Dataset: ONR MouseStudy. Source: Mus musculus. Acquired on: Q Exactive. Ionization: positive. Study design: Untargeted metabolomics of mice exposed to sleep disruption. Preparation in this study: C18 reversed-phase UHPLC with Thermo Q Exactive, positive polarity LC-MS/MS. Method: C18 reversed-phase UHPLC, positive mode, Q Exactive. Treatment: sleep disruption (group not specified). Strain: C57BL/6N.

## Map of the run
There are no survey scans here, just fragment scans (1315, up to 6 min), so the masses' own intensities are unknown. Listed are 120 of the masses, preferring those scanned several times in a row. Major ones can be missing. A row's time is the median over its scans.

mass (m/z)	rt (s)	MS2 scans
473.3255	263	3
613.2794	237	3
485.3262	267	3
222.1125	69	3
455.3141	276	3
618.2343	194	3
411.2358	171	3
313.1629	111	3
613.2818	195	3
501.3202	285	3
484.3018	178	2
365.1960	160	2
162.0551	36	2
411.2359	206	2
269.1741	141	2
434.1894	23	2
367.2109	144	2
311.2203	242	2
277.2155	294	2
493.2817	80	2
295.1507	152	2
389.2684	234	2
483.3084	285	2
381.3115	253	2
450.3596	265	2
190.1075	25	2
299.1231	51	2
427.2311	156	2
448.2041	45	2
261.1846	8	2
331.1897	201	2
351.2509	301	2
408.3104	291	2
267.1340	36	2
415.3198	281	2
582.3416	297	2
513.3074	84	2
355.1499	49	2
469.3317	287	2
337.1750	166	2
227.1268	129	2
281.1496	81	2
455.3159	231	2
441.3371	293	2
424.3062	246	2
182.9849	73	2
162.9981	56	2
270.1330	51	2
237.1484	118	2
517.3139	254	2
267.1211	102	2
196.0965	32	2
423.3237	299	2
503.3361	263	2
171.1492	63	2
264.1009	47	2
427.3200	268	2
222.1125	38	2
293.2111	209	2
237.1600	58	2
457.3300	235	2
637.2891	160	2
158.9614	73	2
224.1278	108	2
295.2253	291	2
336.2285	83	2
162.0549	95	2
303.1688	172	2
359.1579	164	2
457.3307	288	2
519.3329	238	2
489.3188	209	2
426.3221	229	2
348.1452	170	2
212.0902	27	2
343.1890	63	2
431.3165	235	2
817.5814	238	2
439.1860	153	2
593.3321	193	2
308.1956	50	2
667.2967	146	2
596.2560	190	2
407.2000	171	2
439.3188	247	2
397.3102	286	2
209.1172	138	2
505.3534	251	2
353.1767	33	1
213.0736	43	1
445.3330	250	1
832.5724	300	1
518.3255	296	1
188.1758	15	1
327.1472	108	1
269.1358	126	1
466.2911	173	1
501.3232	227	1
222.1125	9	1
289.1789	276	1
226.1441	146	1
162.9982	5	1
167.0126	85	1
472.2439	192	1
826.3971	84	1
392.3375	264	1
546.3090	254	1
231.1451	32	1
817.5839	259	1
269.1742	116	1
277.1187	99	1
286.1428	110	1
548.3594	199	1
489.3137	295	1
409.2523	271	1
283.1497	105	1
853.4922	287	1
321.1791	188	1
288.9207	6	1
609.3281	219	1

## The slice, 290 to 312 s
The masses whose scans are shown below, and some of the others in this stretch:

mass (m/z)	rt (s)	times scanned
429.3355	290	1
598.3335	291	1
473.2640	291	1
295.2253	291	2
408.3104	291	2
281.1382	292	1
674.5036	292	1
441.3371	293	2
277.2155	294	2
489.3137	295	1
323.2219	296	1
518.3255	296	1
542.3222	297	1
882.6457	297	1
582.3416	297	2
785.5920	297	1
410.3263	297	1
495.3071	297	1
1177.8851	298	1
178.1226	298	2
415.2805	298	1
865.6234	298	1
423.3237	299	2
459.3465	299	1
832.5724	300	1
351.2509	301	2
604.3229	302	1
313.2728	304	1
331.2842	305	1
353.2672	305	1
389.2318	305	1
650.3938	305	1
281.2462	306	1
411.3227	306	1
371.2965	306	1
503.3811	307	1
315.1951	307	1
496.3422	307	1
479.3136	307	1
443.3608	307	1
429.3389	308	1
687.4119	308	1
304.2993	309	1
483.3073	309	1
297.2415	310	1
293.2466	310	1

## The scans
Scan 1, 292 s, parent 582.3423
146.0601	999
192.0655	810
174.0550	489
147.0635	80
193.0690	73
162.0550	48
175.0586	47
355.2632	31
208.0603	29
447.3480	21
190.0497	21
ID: Likely formula C34H47NO7 ([M+H]+, ion C34H48NO7+). Likely class: Steroids and steroid derivatives.
Peaks:
- 192.0655 C10H10NO3+
- 174.0550 C10H8NO2+
- 162.0550 C9H8NO2+
- 146.0601 C9H8NO+
Possible structures for C34H47NO7 [M+H]+ (probability):
- CC(CCC(=O)O)C1CCC2C3C(O)CC4CC(OC(=O)CC5C(=O)Nc6ccccc65)CCC4(C)C3CC(O)C12C (in silico) (17%)
- something else (83%)

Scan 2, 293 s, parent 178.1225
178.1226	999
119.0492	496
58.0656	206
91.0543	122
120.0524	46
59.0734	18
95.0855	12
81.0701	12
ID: Composition C11H16NO+; not identified further. Likely class: Benzene and substituted derivatives.
Peaks:
- 178.1226 C11H16NO+ (precursor)
- 119.0492 C8H7O+ (loss of C3H9N)
- 91.0543 C7H7+ (loss of C4H9NO)
- 58.0656 C3H8N+
Possible structures for C11H16NO [M]+ (probability):
- (3-formylphenyl)methyl-trimethylazanium, C[N+](C)(C)Cc1cccc(C=O)c1 (34%)
- (2-formylphenyl)methyl-trimethylazanium, C[N+](C)(C)Cc1ccccc1C=O (27%)
- trimethyl(phenacyl)azanium, C[N+](C)(C)CC(=O)c1ccccc1 (16%)
- (4-formylphenyl)methyl-trimethylazanium, C[N+](C)(C)Cc1ccc(C=O)cc1 (4%)
- something else (19%)

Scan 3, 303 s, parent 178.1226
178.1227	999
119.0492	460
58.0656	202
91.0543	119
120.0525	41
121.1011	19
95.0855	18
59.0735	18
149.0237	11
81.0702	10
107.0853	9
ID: Composition C11H16NO+; not identified further. Likely class: Benzene and substituted derivatives.
Peaks:
- 178.1227 C11H16NO+ (precursor)
- 119.0492 C8H7O+ (loss of C3H9N)
- 91.0543 C7H7+ (loss of C4H9NO)
- 58.0656 C3H8N+
Possible structures for C11H16NO [M]+ (probability):
- (3-formylphenyl)methyl-trimethylazanium, C[N+](C)(C)Cc1cccc(C=O)c1 (34%)
- (2-formylphenyl)methyl-trimethylazanium, C[N+](C)(C)Cc1ccccc1C=O (27%)
- trimethyl(phenacyl)azanium, C[N+](C)(C)CC(=O)c1ccccc1 (16%)
- (4-formylphenyl)methyl-trimethylazanium, C[N+](C)(C)Cc1ccc(C=O)cc1 (4%)
- something else (19%)

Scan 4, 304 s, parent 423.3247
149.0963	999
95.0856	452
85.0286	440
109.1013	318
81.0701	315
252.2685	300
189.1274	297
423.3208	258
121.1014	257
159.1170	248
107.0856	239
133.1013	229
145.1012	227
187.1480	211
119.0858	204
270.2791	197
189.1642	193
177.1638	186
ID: Composition C29H43O2+; not identified further.
Peaks:
- 423.3208 C29H43O2+ (precursor)
- 189.1642 C14H21+
- 189.1274 C13H17O+
- 187.1480 C14H19+
- 177.1638 C13H21+
- 159.1170 C12H15+
- 149.0963 C10H13O+
- 145.1012 C11H13+
- 119.0858 C9H11+
- 109.1013 C8H13+
- 107.0856 C8H11+
- 95.0856 C7H11+
- 85.0286 C4H5O2+
- 81.0701 C6H9+

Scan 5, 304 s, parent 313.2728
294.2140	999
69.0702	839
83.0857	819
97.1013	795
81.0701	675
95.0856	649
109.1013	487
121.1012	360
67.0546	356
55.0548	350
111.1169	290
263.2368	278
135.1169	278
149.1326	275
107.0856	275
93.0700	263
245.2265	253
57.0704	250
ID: Composition C19H37O3+; not identified further. Likely class: Fatty Acyls.
Peaks:
- 263.2368 C18H31O+
- 245.2265 C18H29+
- 149.1326 C11H17+
- 135.1169 C10H15+
- 111.1169 C8H15+
- 109.1013 C8H13+
- 107.0856 C8H11+
- 97.1013 C7H13+
- 95.0856 C7H11+
- 93.0700 C7H9+
- 83.0857 C6H11+
- 81.0701 C6H9+
- 69.0702 C5H9+
- 67.0546 C5H7+
- 57.0704 C4H9+
- 55.0548 C4H7+
Possible structures for C19H36O3 [M+H]+ (probability):
- CCCCCCCCC1OC1CCCCCCCC(=O)OC (11%)
- something else (89%)

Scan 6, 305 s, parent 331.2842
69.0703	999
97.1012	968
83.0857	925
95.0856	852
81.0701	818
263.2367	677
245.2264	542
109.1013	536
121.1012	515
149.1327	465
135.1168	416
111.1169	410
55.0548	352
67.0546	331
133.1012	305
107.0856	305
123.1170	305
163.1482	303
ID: Likely formula C19H38O4 ([M+H]+, ion C19H39O4+). Likely class: Fatty Acyls.
Peaks:
- 263.2367 C18H31O+
- 245.2264 C18H29+
- 163.1482 C12H19+
- 149.1327 C11H17+
- 135.1168 C10H15+
- 123.1170 C9H15+
- 111.1169 C8H15+
- 109.1013 C8H13+
- 107.0856 C8H11+
- 97.1012 C7H13+
- 95.0856 C7H11+
- 83.0857 C6H11+
- 81.0701 C6H9+
- 69.0703 C5H9+
- 67.0546 C5H7+
- 55.0548 C4H7+
Possible structures for C19H38O4 [M+H]+ (probability):
- methyl 9,18-dihydroxyoctadecanoate, COC(=O)CCCCCCCC(O)CCCCCCCCCO (18%)
- methyl 10,18-dihydroxyoctadecanoate, COC(=O)CCCCCCCCC(O)CCCCCCCCO (16%)
- methyl 9,10-dihydroxyoctadecanoate, CCCCCCCCC(O)C(O)CCCCCCCC(=O)OC (4%)
- something else (62%)

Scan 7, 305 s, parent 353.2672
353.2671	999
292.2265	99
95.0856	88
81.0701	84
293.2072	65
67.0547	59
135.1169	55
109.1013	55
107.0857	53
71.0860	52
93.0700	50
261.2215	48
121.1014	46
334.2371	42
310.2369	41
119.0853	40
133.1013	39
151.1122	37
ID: Elutes with scan 6, and the two masses fit one molecule, C19H38O4, as [M+H]+ there and [M+Na]+ here. Going by this scan only: Likely formula C21H36O4 ([M+H]+, ion C21H37O4+). This scan alone may not settle the call.
Peaks:
- 353.2671 C21H37O4+ (precursor)
- 261.2215 C18H29O+ (loss of C3H8O3)
- 151.1122 C10H15O+
- 135.1169 C10H15+
- 119.0853 C9H11+
- 109.1013 C8H13+
- 107.0857 C8H11+
- 95.0856 C7H11+
- 93.0700 C7H9+
- 81.0701 C6H9+
- 71.0860 C5H11+
- 67.0547 C5H7+

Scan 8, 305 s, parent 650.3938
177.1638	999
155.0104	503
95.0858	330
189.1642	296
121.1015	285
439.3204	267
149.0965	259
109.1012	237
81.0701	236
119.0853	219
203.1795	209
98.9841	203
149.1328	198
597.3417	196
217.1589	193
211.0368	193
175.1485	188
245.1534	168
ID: Ion formula probably C35H56NO10+. This scan alone may not settle the call.
Peaks:
- 597.3417 C35H49O8+ (loss of 2 H2O + NH3)
- 439.3204 C29H43O3+
- 245.1534 C16H21O2+
- 217.1589 C15H21O+
- 203.1795 C15H23+
- 189.1642 C14H21+
- 177.1638 C13H21+
- 175.1485 C13H19+
- 149.1328 C11H17+
- 149.0965 C10H13O+
- 119.0853 C9H11+
- 109.1012 C8H13+
- 95.0858 C7H11+
- 81.0701 C6H9+

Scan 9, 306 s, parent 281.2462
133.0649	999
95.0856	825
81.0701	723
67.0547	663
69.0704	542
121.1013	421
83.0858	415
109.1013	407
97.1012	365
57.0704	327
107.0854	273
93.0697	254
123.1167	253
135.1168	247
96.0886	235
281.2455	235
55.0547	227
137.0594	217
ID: Composition C18H33O2+; not identified further.
Peaks:
- 281.2455 C18H33O2+ (precursor)
- 135.1168 C10H15+
- 123.1167 C9H15+
- 109.1013 C8H13+
- 107.0854 C8H11+
- 97.1012 C7H13+
- 95.0856 C7H11+
- 93.0697 C7H9+
- 83.0858 C6H11+
- 81.0701 C6H9+
- 69.0704 C5H9+
- 67.0547 C5H7+
- 57.0704 C4H9+
- 55.0547 C4H7+

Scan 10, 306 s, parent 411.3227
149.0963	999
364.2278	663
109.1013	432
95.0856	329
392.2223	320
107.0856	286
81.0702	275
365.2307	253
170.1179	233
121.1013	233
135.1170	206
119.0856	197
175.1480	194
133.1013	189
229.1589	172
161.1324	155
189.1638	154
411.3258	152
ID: Ion formula probably C28H43O2+. This scan alone may not settle the call.
Peaks:
- 411.3258 C28H43O2+ (precursor)
- 229.1589 C16H21O+
- 189.1638 C14H21+
- 175.1480 C13H19+
- 161.1324 C12H17+
- 149.0963 C10H13O+
- 135.1170 C10H15+
- 119.0856 C9H11+
- 109.1013 C8H13+
- 107.0856 C8H11+
- 95.0856 C7H11+
- 81.0702 C6H9+

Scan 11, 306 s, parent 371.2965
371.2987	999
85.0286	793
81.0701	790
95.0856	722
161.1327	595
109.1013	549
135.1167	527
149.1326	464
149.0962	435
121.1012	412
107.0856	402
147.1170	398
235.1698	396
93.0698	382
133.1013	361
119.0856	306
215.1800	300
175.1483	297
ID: Small ions: 161.1327 C12H17+, 149.1326 C11H17+, 147.1170 C11H15+, 135.1167 C10H15+, 119.0856 C9H11+, 109.1013 C8H13+, 107.0856 C8H11+, 95.0856 C7H11+, 93.0698 C7H9+, 85.0286 C4H5O2+, 81.0701 C6H9+.

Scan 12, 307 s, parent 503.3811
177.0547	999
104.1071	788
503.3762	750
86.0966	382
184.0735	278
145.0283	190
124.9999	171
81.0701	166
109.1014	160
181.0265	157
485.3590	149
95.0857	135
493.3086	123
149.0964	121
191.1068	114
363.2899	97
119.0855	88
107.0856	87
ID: Small ions: 149.0964 C10H13O+, 119.0855 C9H11+, 109.1014 C8H13+, 107.0856 C8H11+, 104.1071 C5H14NO+, 95.0857 C7H11+, 86.0966 C5H12N+, 81.0701 C6H9+. Often a marker: 104.1071 (choline); isomers are possible.

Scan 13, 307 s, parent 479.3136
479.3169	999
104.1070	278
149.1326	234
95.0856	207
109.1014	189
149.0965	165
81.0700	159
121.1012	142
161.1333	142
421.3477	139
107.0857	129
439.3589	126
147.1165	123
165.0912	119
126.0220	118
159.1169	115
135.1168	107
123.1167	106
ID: Small ions: 161.1333 C12H17+, 159.1169 C12H15+, 149.1326 C11H17+, 149.0965 C10H13O+, 147.1165 C11H15+, 135.1168 C10H15+, 123.1167 C9H15+, 109.1014 C8H13+, 107.0857 C8H11+, 104.1070 C5H14NO+, 95.0856 C7H11+, 81.0700 C6H9+. Often a marker: 104.1070 (choline); isomers are possible.

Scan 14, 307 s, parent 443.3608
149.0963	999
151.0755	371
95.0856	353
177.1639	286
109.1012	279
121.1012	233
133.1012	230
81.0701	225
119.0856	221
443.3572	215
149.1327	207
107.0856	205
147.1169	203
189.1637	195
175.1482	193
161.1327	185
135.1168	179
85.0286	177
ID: Small ions: 161.1327 C12H17+, 149.1327 C11H17+, 147.1169 C11H15+, 135.1168 C10H15+, 119.0856 C9H11+, 109.1012 C8H13+, 107.0856 C8H11+, 95.0856 C7H11+, 85.0286 C4H5O2+, 81.0701 C6H9+. Tentative formulas, best first: C28H47N2O2+, score 0.22.

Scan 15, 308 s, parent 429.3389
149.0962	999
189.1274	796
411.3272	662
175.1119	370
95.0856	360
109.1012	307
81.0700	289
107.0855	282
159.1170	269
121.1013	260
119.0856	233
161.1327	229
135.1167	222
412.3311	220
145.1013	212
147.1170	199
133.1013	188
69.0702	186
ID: Level 4: C25H49O3S+.
Peaks:
- 411.3272 C25H47O2S+ (loss of H2O)
- 189.1274 C13H17O+
- 175.1119 C12H15O+
- 161.1327 C12H17+
- 159.1170 C12H15+
- 149.0962 C10H13O+
- 147.1170 C11H15+
- 145.1013 C11H13+
- 135.1167 C10H15+
- 119.0856 C9H11+
- 109.1012 C8H13+
- 107.0855 C8H11+
- 95.0856 C7H11+
- 81.0700 C6H9+
- 69.0702 C5H9+

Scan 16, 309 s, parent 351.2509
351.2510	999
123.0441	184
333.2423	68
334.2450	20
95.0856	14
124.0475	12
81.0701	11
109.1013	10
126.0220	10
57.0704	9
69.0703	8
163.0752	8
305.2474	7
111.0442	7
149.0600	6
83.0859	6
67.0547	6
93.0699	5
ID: Ion formula probably C21H35O4+. This scan alone may not settle the call.
Peaks:
- 351.2510 C21H35O4+ (precursor)
- 333.2423 C21H33O3+ (loss of H2O)
- 163.0752 C10H11O2+
- 123.0441 C7H7O2+
- 109.1013 C8H13+
- 95.0856 C7H11+
- 81.0701 C6H9+
- 69.0703 C5H9+
- 57.0704 C4H9+

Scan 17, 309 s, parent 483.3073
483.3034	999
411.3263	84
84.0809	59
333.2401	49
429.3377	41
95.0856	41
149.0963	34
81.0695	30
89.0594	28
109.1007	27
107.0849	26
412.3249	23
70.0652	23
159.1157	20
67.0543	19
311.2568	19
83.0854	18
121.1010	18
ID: Small ions: 109.1007 C8H13+, 107.0849 C8H11+, 95.0856 C7H11+, 89.0594 C4H9O2+, 84.0809 C5H10N+, 83.0854 C6H11+, 81.0695 C6H9+, 70.0652 C4H8N+, 67.0543 C5H7+. Often a marker: 89.0594 (polyethylene glycol unit), 84.0809 (lysine or pipecolate immonium), 70.0652 (proline immonium); isomers are possible.

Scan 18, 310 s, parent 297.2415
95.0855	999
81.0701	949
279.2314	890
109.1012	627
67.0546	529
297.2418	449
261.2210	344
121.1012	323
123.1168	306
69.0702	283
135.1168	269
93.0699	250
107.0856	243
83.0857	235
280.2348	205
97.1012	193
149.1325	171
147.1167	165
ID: Composition C18H33O3+; not identified further.
Peaks:
- 297.2418 C18H33O3+ (precursor)
- 279.2314 C18H31O2+ (loss of H2O)
- 261.2210 C18H29O+ (loss of 2 H2O)
- 149.1325 C11H17+
- 147.1167 C11H15+
- 135.1168 C10H15+
- 123.1168 C9H15+
- 109.1012 C8H13+
- 107.0856 C8H11+
- 97.1012 C7H13+
- 95.0855 C7H11+
- 93.0699 C7H9+
- 83.0857 C6H11+
- 81.0701 C6H9+
- 69.0702 C5H9+
- 67.0546 C5H7+

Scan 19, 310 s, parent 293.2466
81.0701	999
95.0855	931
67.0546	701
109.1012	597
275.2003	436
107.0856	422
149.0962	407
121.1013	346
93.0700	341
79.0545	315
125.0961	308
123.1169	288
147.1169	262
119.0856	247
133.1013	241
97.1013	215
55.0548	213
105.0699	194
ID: Tentatively the lipid FA 18:3 methyl ester (C19H32O2, [M+H]+).
Peaks:
- 149.0962 C10H13O+
- 147.1169 C11H15+
- 125.0961 C8H13O+
- 123.1169 C9H15+
- 119.0856 C9H11+
- 109.1012 C8H13+
- 107.0856 C8H11+
- 105.0699 C8H9+
- 97.1013 C7H13+
- 95.0855 C7H11+
- 93.0700 C7H9+
- 81.0701 C6H9+
- 79.0545 C6H7+
- 67.0546 C5H7+
- 55.0548 C4H7+

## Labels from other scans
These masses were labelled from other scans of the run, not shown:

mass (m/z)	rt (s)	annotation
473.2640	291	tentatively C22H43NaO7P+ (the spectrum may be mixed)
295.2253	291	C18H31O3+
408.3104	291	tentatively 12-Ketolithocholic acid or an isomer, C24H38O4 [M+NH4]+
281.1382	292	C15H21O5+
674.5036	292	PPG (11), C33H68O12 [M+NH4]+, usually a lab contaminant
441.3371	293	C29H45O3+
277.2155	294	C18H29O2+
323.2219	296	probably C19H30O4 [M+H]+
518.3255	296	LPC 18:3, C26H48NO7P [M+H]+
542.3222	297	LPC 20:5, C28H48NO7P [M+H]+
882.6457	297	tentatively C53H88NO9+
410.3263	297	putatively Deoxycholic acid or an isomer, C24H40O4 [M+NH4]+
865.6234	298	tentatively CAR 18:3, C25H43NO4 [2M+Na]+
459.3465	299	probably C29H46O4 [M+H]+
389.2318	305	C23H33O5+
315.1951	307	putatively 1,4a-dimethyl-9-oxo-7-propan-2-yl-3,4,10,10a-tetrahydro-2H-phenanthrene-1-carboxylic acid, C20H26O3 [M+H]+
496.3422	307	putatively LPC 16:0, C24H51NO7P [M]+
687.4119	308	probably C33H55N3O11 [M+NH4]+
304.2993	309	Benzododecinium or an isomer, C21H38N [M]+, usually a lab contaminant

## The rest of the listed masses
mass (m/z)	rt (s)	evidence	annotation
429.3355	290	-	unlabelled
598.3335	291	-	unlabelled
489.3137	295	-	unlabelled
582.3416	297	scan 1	probably C34H47NO7 [M+H]+
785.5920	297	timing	probably [2M+H]+ of the molecule that gives 410.3263 (putatively Deoxycholic acid or an isomer)
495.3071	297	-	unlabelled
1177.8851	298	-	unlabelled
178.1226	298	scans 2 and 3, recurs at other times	C11H16NO+ (perhaps background, or a peak's tail)
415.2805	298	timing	probably [M+Na]+ of the molecule that gives 410.3263 (putatively Deoxycholic acid or an isomer)
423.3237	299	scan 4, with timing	probably [M+H-2H2O]+ of the molecule that gives 459.3465 (C29H46O4)
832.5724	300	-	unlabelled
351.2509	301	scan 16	tentatively C21H35O4+
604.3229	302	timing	probably [M+Na]+ of the molecule that gives 582.3416 (C34H47NO7)
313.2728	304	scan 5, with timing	probably [M+H-H2O]+ of the molecule that gives 331.2842 (C19H38O4)
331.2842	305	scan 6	probably C19H38O4 [M+H]+
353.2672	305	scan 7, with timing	probably C21H36O4 [M+H]+, though it may just be [M+Na]+ of the molecule that gives 331.2842 (C19H38O4)
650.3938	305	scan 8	tentatively C35H56NO10+
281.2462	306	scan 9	C18H33O2+
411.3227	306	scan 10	tentatively C28H43O2+
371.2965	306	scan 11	unlabelled
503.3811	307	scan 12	unlabelled
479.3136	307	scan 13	unlabelled
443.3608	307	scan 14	unlabelled
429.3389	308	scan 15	C25H49O3S+
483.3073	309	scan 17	unlabelled
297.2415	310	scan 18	C18H33O3+
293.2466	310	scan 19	tentatively FA 18:3 methyl ester, C19H32O2 [M+H]+

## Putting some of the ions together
- At 297 s, 2 masses probably come from one molecule, C34H47NO7: 582.3416 [M+H]+ and 604.3229 [M+Na]+.
- At 297 s, 3 masses probably come from one molecule, putatively Deoxycholic acid or an isomer (C24H40O4): 410.3263 [M+NH4]+, 415.2805 [M+Na]+ and 785.5920 [2M+H]+.
- At 299 s, 2 masses probably come from one molecule, C29H46O4: 459.3465 [M+H]+ and 423.3237 [M+H-2H2O]+.
- At 305 s, 2 masses probably come from one molecule, C19H38O4: 331.2842 [M+H]+ and 313.2728 [M+H-H2O]+.